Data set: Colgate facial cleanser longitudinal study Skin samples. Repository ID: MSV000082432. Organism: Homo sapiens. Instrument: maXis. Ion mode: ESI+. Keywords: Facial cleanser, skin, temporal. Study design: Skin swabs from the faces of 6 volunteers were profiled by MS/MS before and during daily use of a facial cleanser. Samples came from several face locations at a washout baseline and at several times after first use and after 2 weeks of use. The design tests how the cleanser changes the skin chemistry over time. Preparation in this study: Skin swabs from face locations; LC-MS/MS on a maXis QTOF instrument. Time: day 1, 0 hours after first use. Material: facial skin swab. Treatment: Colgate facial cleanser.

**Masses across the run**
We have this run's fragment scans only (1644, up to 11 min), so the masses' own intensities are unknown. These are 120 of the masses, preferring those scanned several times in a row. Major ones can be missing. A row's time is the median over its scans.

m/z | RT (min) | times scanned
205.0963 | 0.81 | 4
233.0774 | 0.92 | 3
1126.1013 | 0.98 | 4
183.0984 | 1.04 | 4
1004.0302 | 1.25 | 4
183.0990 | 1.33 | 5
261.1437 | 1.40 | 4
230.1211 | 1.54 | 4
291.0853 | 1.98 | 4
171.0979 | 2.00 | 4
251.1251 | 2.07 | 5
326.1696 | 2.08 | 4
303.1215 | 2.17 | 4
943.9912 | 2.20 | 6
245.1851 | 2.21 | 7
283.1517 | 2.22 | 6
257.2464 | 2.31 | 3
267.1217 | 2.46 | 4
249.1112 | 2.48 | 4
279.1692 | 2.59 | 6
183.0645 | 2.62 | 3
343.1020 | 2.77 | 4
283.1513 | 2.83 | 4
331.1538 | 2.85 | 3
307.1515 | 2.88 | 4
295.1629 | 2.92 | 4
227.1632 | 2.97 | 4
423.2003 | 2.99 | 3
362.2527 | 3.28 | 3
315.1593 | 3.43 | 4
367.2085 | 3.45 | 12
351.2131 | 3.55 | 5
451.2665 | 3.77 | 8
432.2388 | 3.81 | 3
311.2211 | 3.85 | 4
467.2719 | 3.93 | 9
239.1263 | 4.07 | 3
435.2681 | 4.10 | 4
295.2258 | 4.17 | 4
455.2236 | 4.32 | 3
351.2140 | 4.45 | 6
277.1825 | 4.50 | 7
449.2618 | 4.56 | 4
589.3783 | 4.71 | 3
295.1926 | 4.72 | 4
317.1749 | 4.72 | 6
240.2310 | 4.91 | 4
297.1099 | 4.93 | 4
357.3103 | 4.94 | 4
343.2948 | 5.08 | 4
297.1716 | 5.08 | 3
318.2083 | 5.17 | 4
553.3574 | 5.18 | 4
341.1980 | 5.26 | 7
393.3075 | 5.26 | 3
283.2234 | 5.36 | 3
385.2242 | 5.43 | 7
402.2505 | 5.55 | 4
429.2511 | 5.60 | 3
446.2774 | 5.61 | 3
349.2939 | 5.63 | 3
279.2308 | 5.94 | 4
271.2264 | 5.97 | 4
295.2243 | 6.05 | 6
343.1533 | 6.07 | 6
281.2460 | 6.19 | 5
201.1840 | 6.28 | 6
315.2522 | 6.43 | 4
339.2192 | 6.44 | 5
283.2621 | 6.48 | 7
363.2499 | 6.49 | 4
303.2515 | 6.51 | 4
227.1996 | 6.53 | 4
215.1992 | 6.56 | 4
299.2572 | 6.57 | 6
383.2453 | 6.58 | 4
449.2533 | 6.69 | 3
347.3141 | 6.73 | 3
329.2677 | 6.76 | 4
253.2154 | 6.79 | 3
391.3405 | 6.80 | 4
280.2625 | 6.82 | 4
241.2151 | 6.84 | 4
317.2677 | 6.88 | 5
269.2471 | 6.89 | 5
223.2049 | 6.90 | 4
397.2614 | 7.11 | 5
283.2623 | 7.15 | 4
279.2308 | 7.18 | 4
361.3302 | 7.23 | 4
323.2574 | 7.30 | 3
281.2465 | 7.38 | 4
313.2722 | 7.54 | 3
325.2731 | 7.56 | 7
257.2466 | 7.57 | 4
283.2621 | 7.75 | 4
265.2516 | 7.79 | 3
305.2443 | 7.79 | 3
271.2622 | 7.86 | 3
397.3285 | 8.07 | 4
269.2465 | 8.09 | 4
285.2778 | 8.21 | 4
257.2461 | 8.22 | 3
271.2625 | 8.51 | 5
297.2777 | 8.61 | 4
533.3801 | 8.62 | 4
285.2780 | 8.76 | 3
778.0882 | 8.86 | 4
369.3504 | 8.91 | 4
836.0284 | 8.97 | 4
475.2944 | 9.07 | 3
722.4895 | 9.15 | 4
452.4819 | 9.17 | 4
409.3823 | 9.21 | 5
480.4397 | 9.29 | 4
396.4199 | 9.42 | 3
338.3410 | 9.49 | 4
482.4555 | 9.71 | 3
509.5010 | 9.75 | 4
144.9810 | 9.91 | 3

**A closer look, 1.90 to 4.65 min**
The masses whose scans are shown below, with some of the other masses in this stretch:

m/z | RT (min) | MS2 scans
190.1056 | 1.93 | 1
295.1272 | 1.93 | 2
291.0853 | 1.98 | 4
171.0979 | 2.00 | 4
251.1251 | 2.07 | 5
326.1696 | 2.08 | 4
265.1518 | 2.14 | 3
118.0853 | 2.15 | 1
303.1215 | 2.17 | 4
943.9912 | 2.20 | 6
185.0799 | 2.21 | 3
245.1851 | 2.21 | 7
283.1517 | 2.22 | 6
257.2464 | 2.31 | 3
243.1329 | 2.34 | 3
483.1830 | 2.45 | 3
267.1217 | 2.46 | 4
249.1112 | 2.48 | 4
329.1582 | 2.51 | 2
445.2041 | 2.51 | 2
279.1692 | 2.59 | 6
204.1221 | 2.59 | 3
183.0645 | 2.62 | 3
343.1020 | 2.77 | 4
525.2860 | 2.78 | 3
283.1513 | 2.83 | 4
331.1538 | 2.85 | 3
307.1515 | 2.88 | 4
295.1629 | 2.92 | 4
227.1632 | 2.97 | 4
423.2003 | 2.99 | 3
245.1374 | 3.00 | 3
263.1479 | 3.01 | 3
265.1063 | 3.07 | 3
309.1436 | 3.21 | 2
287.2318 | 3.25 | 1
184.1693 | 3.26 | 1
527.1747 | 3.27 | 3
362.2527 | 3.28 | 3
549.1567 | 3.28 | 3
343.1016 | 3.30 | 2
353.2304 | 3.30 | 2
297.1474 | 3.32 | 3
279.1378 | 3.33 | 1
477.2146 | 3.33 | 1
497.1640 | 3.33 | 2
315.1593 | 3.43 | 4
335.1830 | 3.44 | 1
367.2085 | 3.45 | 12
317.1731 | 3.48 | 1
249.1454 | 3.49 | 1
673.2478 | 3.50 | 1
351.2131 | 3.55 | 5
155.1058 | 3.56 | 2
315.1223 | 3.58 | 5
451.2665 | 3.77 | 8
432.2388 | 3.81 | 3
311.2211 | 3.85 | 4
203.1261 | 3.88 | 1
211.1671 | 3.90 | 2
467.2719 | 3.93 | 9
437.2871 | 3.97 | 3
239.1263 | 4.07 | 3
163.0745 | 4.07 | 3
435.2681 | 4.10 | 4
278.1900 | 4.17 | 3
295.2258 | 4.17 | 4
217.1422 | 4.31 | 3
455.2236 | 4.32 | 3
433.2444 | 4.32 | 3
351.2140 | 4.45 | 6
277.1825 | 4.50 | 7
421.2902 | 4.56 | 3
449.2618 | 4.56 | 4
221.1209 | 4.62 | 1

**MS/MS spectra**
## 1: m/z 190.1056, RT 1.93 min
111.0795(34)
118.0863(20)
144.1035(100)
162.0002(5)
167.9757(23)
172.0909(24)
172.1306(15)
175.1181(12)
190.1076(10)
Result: Ion formula probably C8H16NO4+.

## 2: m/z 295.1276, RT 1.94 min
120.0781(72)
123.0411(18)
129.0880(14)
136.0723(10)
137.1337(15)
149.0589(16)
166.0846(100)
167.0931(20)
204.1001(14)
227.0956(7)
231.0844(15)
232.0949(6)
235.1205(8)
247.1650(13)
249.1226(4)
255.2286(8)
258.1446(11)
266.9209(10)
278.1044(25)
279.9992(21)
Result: Precursor loses C5H7NO3 to 166.0846. Ranked ion formulas (unconfirmed): C14H19N2O5+ 0.89. If right, neutral C14H18N2O5, [M+H]+. Under C14H19N2O5+: assigned product ions: 249.1226 C13H17N2O3+, 232.0949 C13H14NO3+, 204.1001 C12H14NO2+, 149.0589 C9H9O2+, 123.0411 C2H7N2O4+. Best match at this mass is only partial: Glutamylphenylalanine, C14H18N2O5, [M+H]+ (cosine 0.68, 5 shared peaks).

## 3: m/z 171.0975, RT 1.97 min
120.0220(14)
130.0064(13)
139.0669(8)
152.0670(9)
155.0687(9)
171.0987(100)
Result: Ion formula probably C7H16NaO3+. This scan alone may not settle the call.

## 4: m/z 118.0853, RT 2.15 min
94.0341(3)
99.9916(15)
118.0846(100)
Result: Ion formula probably C5H12NO2+. This scan alone may not settle the call.

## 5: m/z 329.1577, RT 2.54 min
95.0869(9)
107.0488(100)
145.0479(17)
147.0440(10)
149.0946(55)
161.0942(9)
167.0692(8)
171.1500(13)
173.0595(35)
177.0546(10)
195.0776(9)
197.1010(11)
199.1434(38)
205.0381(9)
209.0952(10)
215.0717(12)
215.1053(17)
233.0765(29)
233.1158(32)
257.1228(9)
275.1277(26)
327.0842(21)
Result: Likely formula C16H24O7 ([M+H]+, ion C16H25O7+). (p = 0.94).
Possible structures for C16H24O7 [M+H]+ (probability): Rhododendrin, CC(CCc1ccc(O)cc1)OC1OC(CO)C(O)C(O)C1O 0.38; CC(O)CCc1ccc(OC2OC(CO)C(O)C(O)C2O)cc1 0.05; something else 0.57
Annotated peaks: 107.0488 C7H7O+; 147.0440 C9H7O2+; 149.0946 C10H13O+ loss of C6H12O6; 167.0692 C9H11O3+ loss of C7H14O4; 173.0595 C11H9O2+; 177.0546 C10H9O3+; 197.1010 C7H17O6+ loss of C9H8O; 209.0952 C15H13O+; 215.0717 C13H11O3+; 215.1053 C14H15O2+; 233.1158 C14H17O3+; 275.1277 C16H19O4+ loss of 3 H2O

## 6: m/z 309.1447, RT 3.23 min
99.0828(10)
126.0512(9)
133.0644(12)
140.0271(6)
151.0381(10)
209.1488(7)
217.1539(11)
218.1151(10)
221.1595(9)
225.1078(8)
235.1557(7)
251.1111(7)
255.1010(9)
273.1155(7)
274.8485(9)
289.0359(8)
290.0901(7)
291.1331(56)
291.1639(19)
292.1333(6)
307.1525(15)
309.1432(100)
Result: Ion formula probably C15H21N2O5+. This scan alone may not settle the call.

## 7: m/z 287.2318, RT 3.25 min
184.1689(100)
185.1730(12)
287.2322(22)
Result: Likely carboxymethyl-dimethyl-[3-(octanoylamino)propyl]azanium, CCCCCCCC(=O)NCCC[N+](C)(C)CC(=O)[O-] (C15H30N2O3, [M+H]+). (p = 0.81).
Possible structures for C15H30N2O3 [M+H]+ (probability): carboxymethyl-dimethyl-[3-(octanoylamino)propyl]azanium, CCCCCCCC(=O)NCCC[N+](C)(C)CC(=O)[O-] 0.81; something else 0.19
Annotated peaks: 184.1689 C11H22NO+ (piece *CCCNC(=O)CCCCCCC); 287.2322 precursor

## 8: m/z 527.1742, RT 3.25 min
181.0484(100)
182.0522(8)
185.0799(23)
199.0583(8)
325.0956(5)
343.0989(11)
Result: [M+H]+ of C24H30O13; a weak lead is COc1cc(C(=O)OCC2OC(Oc3cc(OC)c(OC)c(OC)c3)C(O)C(O)C2O)cc(OC)c1O or something close to it. (p = 0.53). Likely class: Tannins.
Possible structures for C24H30O13 [M+H]+ (probability): COc1cc(C(=O)OCC2OC(Oc3cc(OC)c(OC)c(OC)c3)C(O)C(O)C2O)cc(OC)c1O 0.12; COc1cc(OC)c(OC2OC(COC(=O)c3cc(OC)c(O)c(OC)c3)C(O)C(O)C2O)c(OC)c1 (in silico) 0.04; something else 0.84
Annotated peaks: 181.0484 C9H9O4+; 185.0799 C9H13O4+; 199.0583 C9H11O5+; 343.0989 C15H19O9+ loss of C9H12O4

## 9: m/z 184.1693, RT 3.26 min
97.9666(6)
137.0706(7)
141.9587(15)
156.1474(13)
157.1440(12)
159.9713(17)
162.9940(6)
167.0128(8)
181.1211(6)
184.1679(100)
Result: Ion formula probably C11H22NO+.

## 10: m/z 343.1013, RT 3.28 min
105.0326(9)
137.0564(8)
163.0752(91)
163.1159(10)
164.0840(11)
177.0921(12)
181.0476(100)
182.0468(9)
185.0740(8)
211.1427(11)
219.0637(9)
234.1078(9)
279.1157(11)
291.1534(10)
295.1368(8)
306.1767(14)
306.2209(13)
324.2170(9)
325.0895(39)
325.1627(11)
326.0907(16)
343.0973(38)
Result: The ion is C15H19O9+. This scan alone may not settle the call.

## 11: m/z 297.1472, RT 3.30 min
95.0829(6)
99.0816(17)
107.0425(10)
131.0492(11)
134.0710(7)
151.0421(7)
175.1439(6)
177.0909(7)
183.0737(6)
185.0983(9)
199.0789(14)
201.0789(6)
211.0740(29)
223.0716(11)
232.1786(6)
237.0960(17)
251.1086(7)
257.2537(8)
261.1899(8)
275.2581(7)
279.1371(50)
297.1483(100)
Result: Likely formula C19H20O3 ([M+H]+, ion C19H21O3+).

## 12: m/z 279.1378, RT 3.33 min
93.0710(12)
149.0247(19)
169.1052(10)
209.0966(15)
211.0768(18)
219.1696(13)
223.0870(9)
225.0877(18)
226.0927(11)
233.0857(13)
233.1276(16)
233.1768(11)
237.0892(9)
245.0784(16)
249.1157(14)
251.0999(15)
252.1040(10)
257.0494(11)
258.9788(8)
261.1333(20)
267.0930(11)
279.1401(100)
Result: Ion formula probably C19H19O2+. This scan alone may not settle the call.

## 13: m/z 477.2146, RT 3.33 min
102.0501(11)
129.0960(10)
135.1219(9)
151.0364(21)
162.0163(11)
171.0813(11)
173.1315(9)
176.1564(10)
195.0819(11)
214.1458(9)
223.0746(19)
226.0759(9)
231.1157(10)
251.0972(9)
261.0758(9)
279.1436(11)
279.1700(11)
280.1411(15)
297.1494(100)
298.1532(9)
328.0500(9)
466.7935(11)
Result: Likely formula C25H32O9 ([M+H]+, ion C25H33O9+). This scan alone may not settle the call. (p = 0.91).
Annotated peaks: 171.0813 C12H11O+; 173.1315 C13H17+; 223.0746 C15H11O2+; 231.1157 C18H15+; 261.0758 C14H13O5+; 279.1436 C12H23O7+ loss of C13H10O2; 297.1494 C19H21O3+ loss of C6H12O6

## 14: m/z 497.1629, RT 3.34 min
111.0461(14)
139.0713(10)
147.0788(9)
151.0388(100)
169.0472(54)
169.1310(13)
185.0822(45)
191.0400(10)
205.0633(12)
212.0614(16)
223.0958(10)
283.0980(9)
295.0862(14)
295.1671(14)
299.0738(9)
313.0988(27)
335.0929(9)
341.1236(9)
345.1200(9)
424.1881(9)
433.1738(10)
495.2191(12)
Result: Ion formula probably C23H29O12+.

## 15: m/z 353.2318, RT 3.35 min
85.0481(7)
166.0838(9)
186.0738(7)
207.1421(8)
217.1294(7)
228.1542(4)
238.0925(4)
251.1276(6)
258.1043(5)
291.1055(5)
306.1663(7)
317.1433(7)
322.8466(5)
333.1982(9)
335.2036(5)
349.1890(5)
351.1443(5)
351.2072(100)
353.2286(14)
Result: Ion formula probably C20H33O5+. This scan alone may not settle the call. Some main peaks are unassigned, so the spectrum may be mixed.

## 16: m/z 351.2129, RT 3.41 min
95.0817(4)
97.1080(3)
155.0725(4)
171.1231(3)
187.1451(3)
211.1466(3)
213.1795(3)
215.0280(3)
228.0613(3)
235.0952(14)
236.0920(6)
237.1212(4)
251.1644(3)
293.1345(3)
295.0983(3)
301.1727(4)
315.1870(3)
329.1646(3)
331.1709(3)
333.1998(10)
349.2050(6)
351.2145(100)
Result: Ion formula probably C20H31O5+. This scan alone may not settle the call.

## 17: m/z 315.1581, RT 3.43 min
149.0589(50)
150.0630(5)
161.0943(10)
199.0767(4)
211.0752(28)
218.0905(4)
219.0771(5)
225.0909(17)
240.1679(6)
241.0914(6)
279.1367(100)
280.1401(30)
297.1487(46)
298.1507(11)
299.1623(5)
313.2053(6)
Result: Likely formula C19H22O4 ([M+H]+, ion C19H23O4+). (p = 0.72).
Possible structures for C19H22O4 [M+H]+ (probability): Oc1ccc2cc1-c1cc(ccc1O)CCC(O)CC(O)CC2 0.10; Oc1ccc2cc1Oc1ccc(cc1)CCC(O)CC(O)CC2 0.04; something else 0.86
Annotated peaks: 149.0589 C9H9O2+ loss of C10H14O2; 199.0767 C13H11O2+ loss of C6H12O2; 211.0752 C14H11O2+ loss of C5H12O2; 225.0909 C15H13O2+ loss of C4H10O2; 279.1367 C19H19O2+ loss of 2 H2O; 297.1487 C19H21O3+ loss of H2O

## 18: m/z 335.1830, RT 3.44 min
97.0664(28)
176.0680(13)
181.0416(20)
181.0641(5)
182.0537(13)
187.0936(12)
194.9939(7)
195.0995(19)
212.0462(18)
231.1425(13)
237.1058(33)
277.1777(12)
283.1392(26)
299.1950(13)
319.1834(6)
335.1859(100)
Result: Ion formula probably C19H27O5+. This scan alone may not settle the call.

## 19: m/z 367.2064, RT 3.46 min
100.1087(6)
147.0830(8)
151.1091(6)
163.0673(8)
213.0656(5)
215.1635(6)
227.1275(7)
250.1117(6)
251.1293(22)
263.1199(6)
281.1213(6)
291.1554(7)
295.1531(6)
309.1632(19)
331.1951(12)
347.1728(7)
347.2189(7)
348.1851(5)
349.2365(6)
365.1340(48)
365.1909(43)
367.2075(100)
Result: Ion formula probably C18H32NaO6+. This scan alone may not settle the call.

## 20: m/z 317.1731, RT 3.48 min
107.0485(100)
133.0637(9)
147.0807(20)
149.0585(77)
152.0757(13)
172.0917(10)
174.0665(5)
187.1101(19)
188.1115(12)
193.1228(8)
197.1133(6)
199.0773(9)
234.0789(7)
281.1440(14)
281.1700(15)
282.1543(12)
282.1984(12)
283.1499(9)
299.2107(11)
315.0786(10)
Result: Likely formula C19H24O4 ([M+H]+, ion C19H25O4+). (p = 0.82).
Annotated peaks: 107.0485 C7H7O+; 133.0637 C9H9O+ loss of C10H16O3; 147.0807 C10H11O+ loss of C9H14O3; 149.0585 C9H9O2+ loss of C10H16O2; 187.1101 C13H15O+ loss of C6H10O3; 193.1228 C12H17O2+ loss of C7H8O2

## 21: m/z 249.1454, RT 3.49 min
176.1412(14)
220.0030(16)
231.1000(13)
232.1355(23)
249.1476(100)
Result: The ion is C13H22NaO3+. This scan alone may not settle the call.

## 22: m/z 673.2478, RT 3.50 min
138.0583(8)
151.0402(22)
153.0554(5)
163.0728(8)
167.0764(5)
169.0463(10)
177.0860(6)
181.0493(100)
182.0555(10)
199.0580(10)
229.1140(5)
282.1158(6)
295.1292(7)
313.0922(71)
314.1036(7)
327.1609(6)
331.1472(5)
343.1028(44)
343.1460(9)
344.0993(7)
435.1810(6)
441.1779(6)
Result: Likely formula C34H40O14 ([M+H]+, ion C34H41O14+). (p = 0.88).
Annotated peaks: 153.0554 C8H9O3+; 181.0493 C9H9O4+; 313.0922 C14H17O8+; 327.1609 C20H23O4+; 331.1472 C26H19+; 343.1028 C15H19O9+; 343.1460 C27H19+; 435.1810 C26H27O6+; 441.1779 C21H29O10+

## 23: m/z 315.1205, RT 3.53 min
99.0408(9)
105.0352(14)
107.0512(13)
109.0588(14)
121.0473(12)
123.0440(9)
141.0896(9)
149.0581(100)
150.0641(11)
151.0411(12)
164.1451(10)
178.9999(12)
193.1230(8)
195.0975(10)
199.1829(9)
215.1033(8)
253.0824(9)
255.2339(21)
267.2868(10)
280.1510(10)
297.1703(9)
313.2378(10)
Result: Ion formula probably C18H19O5+. This scan alone may not settle the call.

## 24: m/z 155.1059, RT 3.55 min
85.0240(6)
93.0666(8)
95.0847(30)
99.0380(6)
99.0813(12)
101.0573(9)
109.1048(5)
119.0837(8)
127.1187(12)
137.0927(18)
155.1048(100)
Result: Precursor loses 2 H2O to 119.0837, C2H4O2 to 95.0847. Small ions: 99.0813 C6H11O+. Formula: undetermined. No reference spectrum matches.

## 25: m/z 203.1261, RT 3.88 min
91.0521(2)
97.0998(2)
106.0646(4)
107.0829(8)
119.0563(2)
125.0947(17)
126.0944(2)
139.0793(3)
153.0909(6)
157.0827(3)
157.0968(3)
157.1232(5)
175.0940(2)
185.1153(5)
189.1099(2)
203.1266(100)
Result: The ion is C10H19O4+. This scan alone may not settle the call.

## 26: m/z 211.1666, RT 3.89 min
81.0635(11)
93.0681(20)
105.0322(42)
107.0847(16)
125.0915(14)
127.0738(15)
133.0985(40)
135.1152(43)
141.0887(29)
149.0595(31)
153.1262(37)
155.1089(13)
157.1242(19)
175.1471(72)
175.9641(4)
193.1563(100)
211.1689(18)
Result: Ion formula probably C11H24NaO2+.

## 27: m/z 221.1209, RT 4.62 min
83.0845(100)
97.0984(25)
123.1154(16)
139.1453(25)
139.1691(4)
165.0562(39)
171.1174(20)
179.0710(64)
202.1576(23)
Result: Ion formula probably C10H21O3S+. May be an in-source fragment. Some main peaks are unassigned, so the spectrum may be mixed.

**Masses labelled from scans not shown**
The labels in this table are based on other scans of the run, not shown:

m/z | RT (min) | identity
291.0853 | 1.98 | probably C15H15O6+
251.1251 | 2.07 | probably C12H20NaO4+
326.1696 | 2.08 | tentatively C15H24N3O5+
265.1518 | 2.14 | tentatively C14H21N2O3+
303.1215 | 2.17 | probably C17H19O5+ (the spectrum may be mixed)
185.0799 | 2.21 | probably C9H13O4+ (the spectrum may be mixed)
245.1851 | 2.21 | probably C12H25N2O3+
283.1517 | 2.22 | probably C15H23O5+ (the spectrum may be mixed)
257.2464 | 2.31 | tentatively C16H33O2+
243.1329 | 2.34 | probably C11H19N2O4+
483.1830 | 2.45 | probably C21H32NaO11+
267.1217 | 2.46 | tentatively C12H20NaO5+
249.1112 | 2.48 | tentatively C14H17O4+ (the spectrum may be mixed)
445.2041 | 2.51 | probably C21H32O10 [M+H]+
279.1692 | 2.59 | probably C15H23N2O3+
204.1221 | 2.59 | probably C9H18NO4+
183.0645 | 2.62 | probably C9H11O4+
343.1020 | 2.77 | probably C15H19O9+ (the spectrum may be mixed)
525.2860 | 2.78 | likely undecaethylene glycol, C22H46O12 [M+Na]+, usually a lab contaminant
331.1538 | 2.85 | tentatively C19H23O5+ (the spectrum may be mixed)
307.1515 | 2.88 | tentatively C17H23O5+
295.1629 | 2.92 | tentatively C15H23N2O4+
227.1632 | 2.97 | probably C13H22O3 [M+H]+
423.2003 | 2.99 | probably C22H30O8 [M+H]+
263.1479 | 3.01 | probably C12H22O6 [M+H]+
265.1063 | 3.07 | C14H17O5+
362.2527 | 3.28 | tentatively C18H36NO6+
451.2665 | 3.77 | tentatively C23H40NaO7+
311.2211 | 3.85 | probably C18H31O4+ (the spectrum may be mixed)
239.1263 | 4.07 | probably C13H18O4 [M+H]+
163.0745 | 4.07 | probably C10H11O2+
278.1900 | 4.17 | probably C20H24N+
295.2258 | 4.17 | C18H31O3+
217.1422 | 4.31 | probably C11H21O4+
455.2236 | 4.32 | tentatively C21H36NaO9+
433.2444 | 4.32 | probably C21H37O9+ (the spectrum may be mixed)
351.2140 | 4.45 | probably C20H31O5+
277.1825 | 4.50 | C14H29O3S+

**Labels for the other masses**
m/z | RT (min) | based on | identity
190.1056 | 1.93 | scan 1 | tentatively C8H16NO4+
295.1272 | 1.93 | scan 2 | unknown
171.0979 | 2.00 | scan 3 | tentatively C7H16NaO3+
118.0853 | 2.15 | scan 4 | tentatively C5H12NO2+
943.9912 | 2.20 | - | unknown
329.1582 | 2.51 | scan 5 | probably C16H24O7 [M+H]+
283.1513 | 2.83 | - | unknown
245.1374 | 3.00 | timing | probably [M+H-H2O]+ of the molecule that gives 263.1479 (C12H22O6)
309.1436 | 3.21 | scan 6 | tentatively C15H21N2O5+
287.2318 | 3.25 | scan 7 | likely carboxymethyl-dimethyl-[3-(octanoylamino)propyl]azanium, C15H30N2O3 [M+H]+, usually a lab contaminant
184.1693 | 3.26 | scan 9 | tentatively C11H22NO+
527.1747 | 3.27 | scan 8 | tentatively COc1cc(C(=O)OCC2OC(Oc3cc(OC)c(OC)c(OC)c3)C(O)C(O)C2O)cc(OC)c1O or an isomer, C24H30O13 [M+H]+
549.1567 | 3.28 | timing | probably [M+Na]+ of the molecule that gives 527.1747 (C24H30O13)
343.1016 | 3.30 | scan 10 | probably C15H19O9+
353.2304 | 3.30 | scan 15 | tentatively C20H33O5+ (the spectrum may be mixed)
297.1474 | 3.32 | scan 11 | probably C19H20O3 [M+H]+
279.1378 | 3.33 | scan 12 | tentatively C19H19O2+
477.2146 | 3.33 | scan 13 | probably C25H32O9 [M+H]+
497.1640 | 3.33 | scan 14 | tentatively C23H29O12+
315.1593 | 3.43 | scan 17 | probably C19H22O4 [M+H]+
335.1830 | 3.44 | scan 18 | tentatively C19H27O5+
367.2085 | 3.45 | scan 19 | tentatively C18H32NaO6+
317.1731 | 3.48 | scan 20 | probably C19H24O4 [M+H]+
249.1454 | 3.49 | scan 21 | probably C13H22NaO3+
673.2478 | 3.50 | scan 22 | probably C34H40O14 [M+H]+
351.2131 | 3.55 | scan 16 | tentatively C20H31O5+
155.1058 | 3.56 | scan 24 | unknown
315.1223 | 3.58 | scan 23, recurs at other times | tentatively C18H19O5+ (perhaps background, or a peak's tail)
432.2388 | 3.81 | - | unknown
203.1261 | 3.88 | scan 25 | probably C10H19O4+
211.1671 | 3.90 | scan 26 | tentatively C11H24NaO2+
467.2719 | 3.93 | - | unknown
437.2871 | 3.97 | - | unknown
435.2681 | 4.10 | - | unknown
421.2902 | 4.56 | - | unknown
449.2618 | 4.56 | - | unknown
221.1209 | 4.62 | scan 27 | tentatively C10H21O3S+ (the spectrum may be mixed)

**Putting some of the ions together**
- At 3.01 min, 2 masses probably come from one molecule, C12H22O6: 263.1479 [M+H]+ and 245.1374 [M+H-H2O]+.
- At 3.27 min, 2 masses probably come from one molecule, tentatively COc1cc(C(=O)OCC2OC(Oc3cc(OC)c(OC)c(OC)c3)C(O)C(O)C2O)cc(OC)c1O or an isomer (C24H30O13): 527.1747 [M+H]+ and 549.1567 [M+Na]+.